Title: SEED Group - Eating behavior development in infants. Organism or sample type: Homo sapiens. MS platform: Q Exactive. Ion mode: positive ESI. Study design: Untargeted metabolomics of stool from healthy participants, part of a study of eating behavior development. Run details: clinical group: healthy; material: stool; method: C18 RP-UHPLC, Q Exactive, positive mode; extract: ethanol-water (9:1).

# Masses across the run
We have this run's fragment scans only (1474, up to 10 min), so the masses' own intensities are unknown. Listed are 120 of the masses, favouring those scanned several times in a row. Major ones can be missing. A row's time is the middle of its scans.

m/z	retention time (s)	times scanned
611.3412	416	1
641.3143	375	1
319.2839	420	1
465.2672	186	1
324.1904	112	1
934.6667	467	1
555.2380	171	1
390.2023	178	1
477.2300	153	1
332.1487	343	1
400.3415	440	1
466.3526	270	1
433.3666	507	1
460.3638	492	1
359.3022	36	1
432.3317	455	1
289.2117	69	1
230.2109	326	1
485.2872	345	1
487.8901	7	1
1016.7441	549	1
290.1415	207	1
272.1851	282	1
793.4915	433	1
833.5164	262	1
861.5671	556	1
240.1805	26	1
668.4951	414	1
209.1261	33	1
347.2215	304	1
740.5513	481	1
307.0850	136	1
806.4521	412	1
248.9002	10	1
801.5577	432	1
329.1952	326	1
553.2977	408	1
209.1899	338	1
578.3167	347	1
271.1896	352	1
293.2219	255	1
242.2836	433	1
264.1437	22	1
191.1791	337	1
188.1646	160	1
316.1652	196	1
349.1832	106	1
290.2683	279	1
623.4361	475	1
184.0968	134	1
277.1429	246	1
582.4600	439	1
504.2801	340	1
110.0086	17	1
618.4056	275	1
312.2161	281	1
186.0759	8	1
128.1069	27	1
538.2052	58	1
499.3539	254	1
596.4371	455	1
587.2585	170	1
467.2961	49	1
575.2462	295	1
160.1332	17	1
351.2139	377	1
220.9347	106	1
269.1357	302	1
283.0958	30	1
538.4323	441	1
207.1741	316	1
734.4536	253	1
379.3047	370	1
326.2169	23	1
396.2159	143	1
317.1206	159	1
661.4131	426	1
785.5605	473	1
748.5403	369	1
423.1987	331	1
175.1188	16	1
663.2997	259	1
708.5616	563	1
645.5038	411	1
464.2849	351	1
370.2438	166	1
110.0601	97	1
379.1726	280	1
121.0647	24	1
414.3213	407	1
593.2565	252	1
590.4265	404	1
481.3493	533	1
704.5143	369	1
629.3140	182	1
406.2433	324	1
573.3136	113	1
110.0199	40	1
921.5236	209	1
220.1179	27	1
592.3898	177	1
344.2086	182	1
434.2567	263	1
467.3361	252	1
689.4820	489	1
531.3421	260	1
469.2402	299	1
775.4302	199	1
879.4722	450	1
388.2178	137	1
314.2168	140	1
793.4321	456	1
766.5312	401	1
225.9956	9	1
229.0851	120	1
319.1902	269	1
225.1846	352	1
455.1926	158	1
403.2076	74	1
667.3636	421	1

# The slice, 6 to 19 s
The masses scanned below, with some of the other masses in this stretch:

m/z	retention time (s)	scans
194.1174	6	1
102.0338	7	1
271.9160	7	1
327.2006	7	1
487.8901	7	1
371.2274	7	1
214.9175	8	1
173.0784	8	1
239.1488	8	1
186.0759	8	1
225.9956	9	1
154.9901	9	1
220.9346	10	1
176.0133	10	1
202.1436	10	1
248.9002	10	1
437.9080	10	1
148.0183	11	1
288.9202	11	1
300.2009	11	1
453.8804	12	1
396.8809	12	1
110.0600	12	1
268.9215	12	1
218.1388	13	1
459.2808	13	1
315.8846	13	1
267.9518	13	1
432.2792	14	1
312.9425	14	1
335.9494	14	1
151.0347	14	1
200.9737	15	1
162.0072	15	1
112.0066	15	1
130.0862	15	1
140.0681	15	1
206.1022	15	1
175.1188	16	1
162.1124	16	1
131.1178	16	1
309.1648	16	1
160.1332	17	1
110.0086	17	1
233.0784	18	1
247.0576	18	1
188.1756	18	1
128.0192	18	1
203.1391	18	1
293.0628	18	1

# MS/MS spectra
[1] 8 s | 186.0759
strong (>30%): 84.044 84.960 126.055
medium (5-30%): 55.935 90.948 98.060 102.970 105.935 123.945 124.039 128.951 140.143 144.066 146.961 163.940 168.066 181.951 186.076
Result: The ion is C8H12NO4+. Estimated probability 1.00.
Peak formulas, by exact mass: m/z 186.076 C8H12NO4+ precursor; m/z 168.066 C8H10NO3+ (loss of H2O); m/z 144.066 C6H10NO3+ (loss of C2H2O); m/z 126.055 C6H8NO2+ (loss of C2H4O2); m/z 124.039 C6H6NO2+ (loss of C2H6O2); m/z 98.060 C5H8NO+ (loss of C3H4O3); m/z 84.044 C4H6NO+ (loss of C4H6O3)
Ranked candidates for C8H13NO5 [M+H-H2O]+: CC(=O)NC1C2OCC(O2)C(O)C1O 0.17; something else 0.83

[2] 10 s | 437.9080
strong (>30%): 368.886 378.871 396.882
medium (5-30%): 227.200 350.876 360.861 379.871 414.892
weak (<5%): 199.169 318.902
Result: Reads as inorganic or metal-containing ion. Estimated probability 0.80.

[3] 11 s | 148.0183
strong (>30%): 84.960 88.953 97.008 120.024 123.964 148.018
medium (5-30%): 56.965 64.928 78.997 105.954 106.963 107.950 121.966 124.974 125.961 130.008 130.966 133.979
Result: Precursor loses H2O to 130.008, CO to 120.024. No formula scored well. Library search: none.

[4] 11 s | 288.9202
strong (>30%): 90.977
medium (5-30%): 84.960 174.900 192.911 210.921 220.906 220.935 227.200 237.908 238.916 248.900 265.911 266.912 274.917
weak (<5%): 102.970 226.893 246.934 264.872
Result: Reads as inorganic or metal-containing ion. Estimated probability 0.80.

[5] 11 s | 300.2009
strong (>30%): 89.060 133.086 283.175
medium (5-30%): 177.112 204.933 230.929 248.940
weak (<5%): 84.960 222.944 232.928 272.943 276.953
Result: Best structure, with high confidence: Hexaethylene glycol, OCCOCCOCCOCCOCCOCCO (C12H26O7, [M+NH4]+). Estimated probability 0.91. Likely class: Organooxygen compounds.
Peak formulas, by exact mass: m/z 283.175 C12H27O7+ (loss of NH3); m/z 89.060 C4H9O2+
Ranked candidates for C12H26O7 [M+NH4]+: Hexaethylene glycol, OCCOCCOCCOCCOCCOCCO 0.91; something else 0.09

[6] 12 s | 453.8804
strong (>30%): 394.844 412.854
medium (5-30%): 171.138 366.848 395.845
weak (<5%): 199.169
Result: Reads as inorganic or metal-containing ion. Estimated probability 0.80.

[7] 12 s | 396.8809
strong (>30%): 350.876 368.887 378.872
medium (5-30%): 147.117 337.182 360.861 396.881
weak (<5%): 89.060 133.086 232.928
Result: Reads as inorganic or metal-containing ion. Estimated probability 0.80.

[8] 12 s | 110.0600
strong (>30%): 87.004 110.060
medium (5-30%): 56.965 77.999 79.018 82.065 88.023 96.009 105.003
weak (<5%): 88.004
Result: Tentative composition C6H8NO+. This scan alone may not settle the call. Much of the strong signal is not assigned to this ion.

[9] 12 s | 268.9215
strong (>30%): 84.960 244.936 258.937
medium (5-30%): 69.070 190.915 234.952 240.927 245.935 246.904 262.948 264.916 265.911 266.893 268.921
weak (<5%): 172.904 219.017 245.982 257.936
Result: Reads as inorganic or metal-containing ion. Estimated probability 0.80.

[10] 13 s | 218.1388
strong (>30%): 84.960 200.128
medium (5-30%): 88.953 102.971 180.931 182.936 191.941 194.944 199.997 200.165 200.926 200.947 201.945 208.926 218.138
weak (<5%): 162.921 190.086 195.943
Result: Tentative composition C10H20NO4+.

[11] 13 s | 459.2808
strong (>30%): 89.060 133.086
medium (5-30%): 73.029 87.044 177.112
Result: Best structure, with high confidence: decaethylene glycol, OCCOCCOCCOCCOCCOCCOCCOCCOCCOCCO (C20H42O11, [M+H]+). Estimated probability 0.92. Likely class: Organooxygen compounds.
Peak formulas, by exact mass: m/z 177.112 C8H17O4+; m/z 89.060 C4H9O2+; m/z 87.044 C4H7O2+; m/z 73.029 C3H5O2+
Ranked candidates for C20H42O11 [M+H]+: decaethylene glycol, OCCOCCOCCOCCOCCOCCOCCOCCOCCOCCO 0.92; something else 0.08

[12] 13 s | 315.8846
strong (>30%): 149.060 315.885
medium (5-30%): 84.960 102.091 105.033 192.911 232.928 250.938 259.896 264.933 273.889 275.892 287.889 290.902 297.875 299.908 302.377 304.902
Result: Reads as inorganic or metal-containing ion. Estimated probability 0.80.

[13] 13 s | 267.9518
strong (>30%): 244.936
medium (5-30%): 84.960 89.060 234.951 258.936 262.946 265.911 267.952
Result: Reads as inorganic or metal-containing ion. Estimated probability 0.80.

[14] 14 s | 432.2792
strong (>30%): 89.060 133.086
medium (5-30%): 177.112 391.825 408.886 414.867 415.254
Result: Likely Nonaethylene glycol, OCCOCCOCCOCCOCCOCCOCCOCCOCCO (C18H38O10, [M+NH4]+). Estimated probability 0.85. Likely class: Organooxygen compounds.
Peak formulas, by exact mass: m/z 415.254 C18H39O10+ (loss of NH3); m/z 177.112 C8H17O4+; m/z 89.060 C4H9O2+
Ranked candidates for C18H38O10 [M+NH4]+: Nonaethylene glycol, OCCOCCOCCOCCOCCOCCOCCOCCOCCO 0.85; something else 0.15

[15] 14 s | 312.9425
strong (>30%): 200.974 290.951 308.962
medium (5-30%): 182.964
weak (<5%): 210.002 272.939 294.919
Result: Reads as inorganic or metal-containing ion. Estimated probability 0.80.

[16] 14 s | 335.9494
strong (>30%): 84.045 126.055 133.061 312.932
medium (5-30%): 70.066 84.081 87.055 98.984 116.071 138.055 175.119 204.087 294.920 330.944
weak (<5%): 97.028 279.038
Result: Reads as inorganic or metal-containing ion. This scan alone may not settle the call. Estimated probability 0.78.

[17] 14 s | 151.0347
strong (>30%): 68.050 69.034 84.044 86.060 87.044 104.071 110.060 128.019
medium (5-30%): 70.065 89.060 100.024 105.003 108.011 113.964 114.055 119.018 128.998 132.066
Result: Likely magnesium adduct ion: MgC5H7N2O2+. This scan alone may not settle the call. Estimated probability 0.73.

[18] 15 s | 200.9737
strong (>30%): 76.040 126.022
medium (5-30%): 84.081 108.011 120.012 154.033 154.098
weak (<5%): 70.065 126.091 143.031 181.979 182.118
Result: No formula scored well. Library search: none.

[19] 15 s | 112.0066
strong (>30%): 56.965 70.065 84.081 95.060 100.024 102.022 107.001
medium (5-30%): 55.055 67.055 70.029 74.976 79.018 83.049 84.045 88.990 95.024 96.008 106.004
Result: No formula scored well. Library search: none.

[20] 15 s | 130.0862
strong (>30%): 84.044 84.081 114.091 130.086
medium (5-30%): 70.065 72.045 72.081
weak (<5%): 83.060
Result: The ion is C6H12NO2+. Estimated probability 1.00.
Peak formulas, by exact mass: m/z 130.086 C6H12NO2+ precursor; m/z 84.081 C5H10N+ (loss of CH2O2); m/z 84.044 C4H6NO+ (loss of C2H6O); m/z 72.081 C4H10N+ (loss of C2H2O2); m/z 72.045 C3H6NO+ (loss of C3H6O); m/z 70.065 C4H8N+ (loss of C2H4O2)

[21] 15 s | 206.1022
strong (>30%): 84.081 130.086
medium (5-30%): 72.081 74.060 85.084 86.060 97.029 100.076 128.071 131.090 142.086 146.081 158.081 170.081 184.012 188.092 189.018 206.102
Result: Likely formula C8H15NO5 ([M+H]+, ion C8H16NO5+). Estimated probability 0.82.
Peak formulas, by exact mass: m/z 206.102 C8H16NO5+ precursor; m/z 188.092 C8H14NO4+ (loss of H2O); m/z 170.081 C8H12NO3+ (loss of 2 H2O); m/z 158.081 C7H12NO3+ (loss of CH4O2); m/z 146.081 C6H12NO3+ (loss of C2H4O2); m/z 142.086 C7H12NO2+ (loss of CH2O2 + H2O); m/z 130.086 C6H12NO2+ (loss of C2H4O3); m/z 128.071 C6H10NO2+ (loss of C2H6O3); m/z 100.076 C5H10NO+ (loss of C3H6O4); m/z 97.029 C5H5O2+; m/z 86.060 C4H8NO+ (loss of C4H8O4); m/z 84.081 C5H10N+ (loss of C3H6O5); m/z 74.060 C3H8NO+ (loss of C5H8O4); m/z 72.081 C4H10N+ (loss of C4H6O5)

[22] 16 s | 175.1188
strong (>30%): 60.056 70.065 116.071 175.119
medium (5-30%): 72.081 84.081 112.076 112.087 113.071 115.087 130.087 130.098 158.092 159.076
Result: Neutral formula C6H14N4O2 ([M+H]+); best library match Arginine, SMILES N=C(N)NCCCC(N)C(=O)O.
Peak formulas, by exact mass: m/z 175.119 C6H15N4O2+ precursor; m/z 158.092 C6H12N3O2+ (loss of NH3); m/z 130.098 C5H12N3O+ (loss of CH3NO); m/z 116.071 C5H10NO2+ (loss of CH5N3); m/z 115.087 C5H11N2O+ (loss of CH4N2O); m/z 113.071 C5H9N2O+ (loss of CH6N2O); m/z 112.087 C5H10N3+ (loss of CH5NO2); m/z 72.081 C4H10N+ (loss of C2H5N3O2); m/z 70.065 C4H8N+ (loss of C2H7N3O2)

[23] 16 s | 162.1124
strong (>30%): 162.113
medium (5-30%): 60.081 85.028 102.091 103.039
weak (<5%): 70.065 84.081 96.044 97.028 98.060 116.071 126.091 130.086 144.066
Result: The ion is C7H16NO3+. Estimated probability 1.00.
Peak formulas, by exact mass: m/z 162.113 C7H16NO3+ precursor; m/z 130.086 C6H12NO2+ (loss of CH4O); m/z 126.091 C7H12NO+ (loss of 2 H2O); m/z 116.071 C5H10NO2+ (loss of C2H6O); m/z 103.039 C4H7O3+ (loss of C3H9N); m/z 102.091 C5H12NO+ (loss of C2H4O2); m/z 98.060 C5H8NO+; m/z 96.044 C5H6NO+; m/z 85.028 C4H5O2+; m/z 84.081 C5H10N+ (loss of C2H6O3); m/z 70.065 C4H8N+ (loss of C3H8O3); m/z 60.081 C3H10N+ (loss of C4H6O3)

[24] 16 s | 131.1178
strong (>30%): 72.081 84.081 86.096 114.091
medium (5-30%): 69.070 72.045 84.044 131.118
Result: The ion is C6H15N2O+. Estimated probability 1.00. Likely class: Carboximidic acids and derivatives.
Peak formulas, by exact mass: m/z 131.118 C6H15N2O+ precursor; m/z 114.091 C6H12NO+ (loss of NH3); m/z 86.096 C5H12N+ (loss of CH3NO); m/z 84.081 C5H10N+ (loss of CH5NO); m/z 72.081 C4H10N+ (loss of C2H5NO); m/z 72.045 C3H6NO+ (loss of C3H9N); m/z 69.070 C5H9+ (loss of CH6N2O)
Ranked candidates for C6H14N2O [M+H]+: N-acetylputrescine, CC(=O)NCCCCN 0.18; N-(5-aminopentyl)formamide, NCCCCCNC=O 0.04; something else 0.78

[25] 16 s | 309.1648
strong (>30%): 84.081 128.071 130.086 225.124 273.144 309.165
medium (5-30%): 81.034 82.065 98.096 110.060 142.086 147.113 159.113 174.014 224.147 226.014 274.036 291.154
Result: C12H24N2O7, [M+H]+: fructosyl-lysine or an isomer (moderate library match). NC(CCCCNCC(=O)C(O)C(O)C(O)CO)C(=O)O.
Peak formulas, by exact mass: m/z 309.165 C12H25N2O7+ precursor; m/z 291.154 C12H23N2O6+ (loss of H2O); m/z 273.144 C12H21N2O5+ (loss of 2 H2O); m/z 225.124 C11H17N2O3+; m/z 159.113 C7H15N2O2+ (loss of C5H10O5); m/z 147.113 C6H15N2O2+ (loss of C6H10O5); m/z 130.086 C6H12NO2+ (loss of C6H13NO5); m/z 128.071 C6H10NO2+ (loss of C6H15NO5); m/z 110.060 C6H8NO+; m/z 98.096 C6H12N+; m/z 84.081 C5H10N+; m/z 82.065 C5H8N+; m/z 81.034 C5H5O+

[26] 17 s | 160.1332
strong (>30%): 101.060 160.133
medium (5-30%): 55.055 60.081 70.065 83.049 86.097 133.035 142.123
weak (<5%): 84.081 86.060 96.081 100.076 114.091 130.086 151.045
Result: The ion is C8H18NO2+. Estimated probability 1.00.
Peak formulas, by exact mass: m/z 160.133 C8H18NO2+ precursor; m/z 142.123 C8H16NO+ (loss of H2O); m/z 130.086 C6H12NO2+ (loss of C2H6); m/z 114.091 C6H12NO+ (loss of C2H6O); m/z 101.060 C5H9O2+ (loss of C3H9N); m/z 100.076 C5H10NO+ (loss of C3H8O); m/z 96.081 C6H10N+; m/z 86.097 C5H12N+ (loss of C3H6O2); m/z 86.060 C4H8NO+ (loss of C4H10O); m/z 84.081 C5H10N+ (loss of C3H8O2); m/z 83.049 C5H7O+; m/z 70.065 C4H8N+ (loss of C4H10O2); m/z 60.081 C3H10N+ (loss of C5H8O2); m/z 55.055 C4H7+ (loss of C4H11NO2)

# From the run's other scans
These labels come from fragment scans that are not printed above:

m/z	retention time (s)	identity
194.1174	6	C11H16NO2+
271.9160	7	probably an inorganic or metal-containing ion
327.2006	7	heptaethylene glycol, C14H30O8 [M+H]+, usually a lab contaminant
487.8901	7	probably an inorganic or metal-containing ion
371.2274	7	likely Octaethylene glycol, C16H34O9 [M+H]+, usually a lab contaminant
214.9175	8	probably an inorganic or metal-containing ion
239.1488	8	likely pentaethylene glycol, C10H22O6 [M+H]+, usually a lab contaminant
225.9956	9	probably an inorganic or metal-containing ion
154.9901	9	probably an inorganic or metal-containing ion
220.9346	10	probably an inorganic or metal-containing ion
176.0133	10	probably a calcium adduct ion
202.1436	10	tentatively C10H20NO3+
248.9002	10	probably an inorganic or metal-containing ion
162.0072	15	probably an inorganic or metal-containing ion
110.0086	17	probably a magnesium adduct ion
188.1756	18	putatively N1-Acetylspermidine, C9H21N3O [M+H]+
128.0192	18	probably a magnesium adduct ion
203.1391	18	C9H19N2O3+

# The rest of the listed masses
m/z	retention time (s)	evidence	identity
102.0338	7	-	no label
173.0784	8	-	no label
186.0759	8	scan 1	C8H12NO4+
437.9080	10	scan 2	probably an inorganic or metal-containing ion
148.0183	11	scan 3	no label
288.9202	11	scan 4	probably an inorganic or metal-containing ion
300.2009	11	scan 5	Hexaethylene glycol, C12H26O7 [M+NH4]+, usually a lab contaminant
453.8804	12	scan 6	probably an inorganic or metal-containing ion
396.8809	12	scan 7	probably an inorganic or metal-containing ion
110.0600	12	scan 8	tentatively C6H8NO+ (the spectrum may be mixed)
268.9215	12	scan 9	probably an inorganic or metal-containing ion
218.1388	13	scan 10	tentatively C10H20NO4+
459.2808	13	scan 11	decaethylene glycol, C20H42O11 [M+H]+, usually a lab contaminant
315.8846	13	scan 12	probably an inorganic or metal-containing ion
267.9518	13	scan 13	probably an inorganic or metal-containing ion
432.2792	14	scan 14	likely Nonaethylene glycol, C18H38O10 [M+NH4]+, usually a lab contaminant
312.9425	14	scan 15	probably an inorganic or metal-containing ion
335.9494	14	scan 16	probably an inorganic or metal-containing ion
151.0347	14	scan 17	probably a magnesium adduct ion
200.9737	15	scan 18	no label
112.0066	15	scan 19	no label
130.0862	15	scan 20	C6H12NO2+
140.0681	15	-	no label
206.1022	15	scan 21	probably C8H15NO5 [M+H]+
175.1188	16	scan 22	putatively Arginine, C6H14N4O2 [M+H]+
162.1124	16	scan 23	C7H16NO3+
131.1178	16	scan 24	C6H15N2O+
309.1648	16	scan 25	tentatively fructosyl-lysine or an isomer, C12H24N2O7 [M+H]+
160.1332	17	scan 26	C8H18NO2+
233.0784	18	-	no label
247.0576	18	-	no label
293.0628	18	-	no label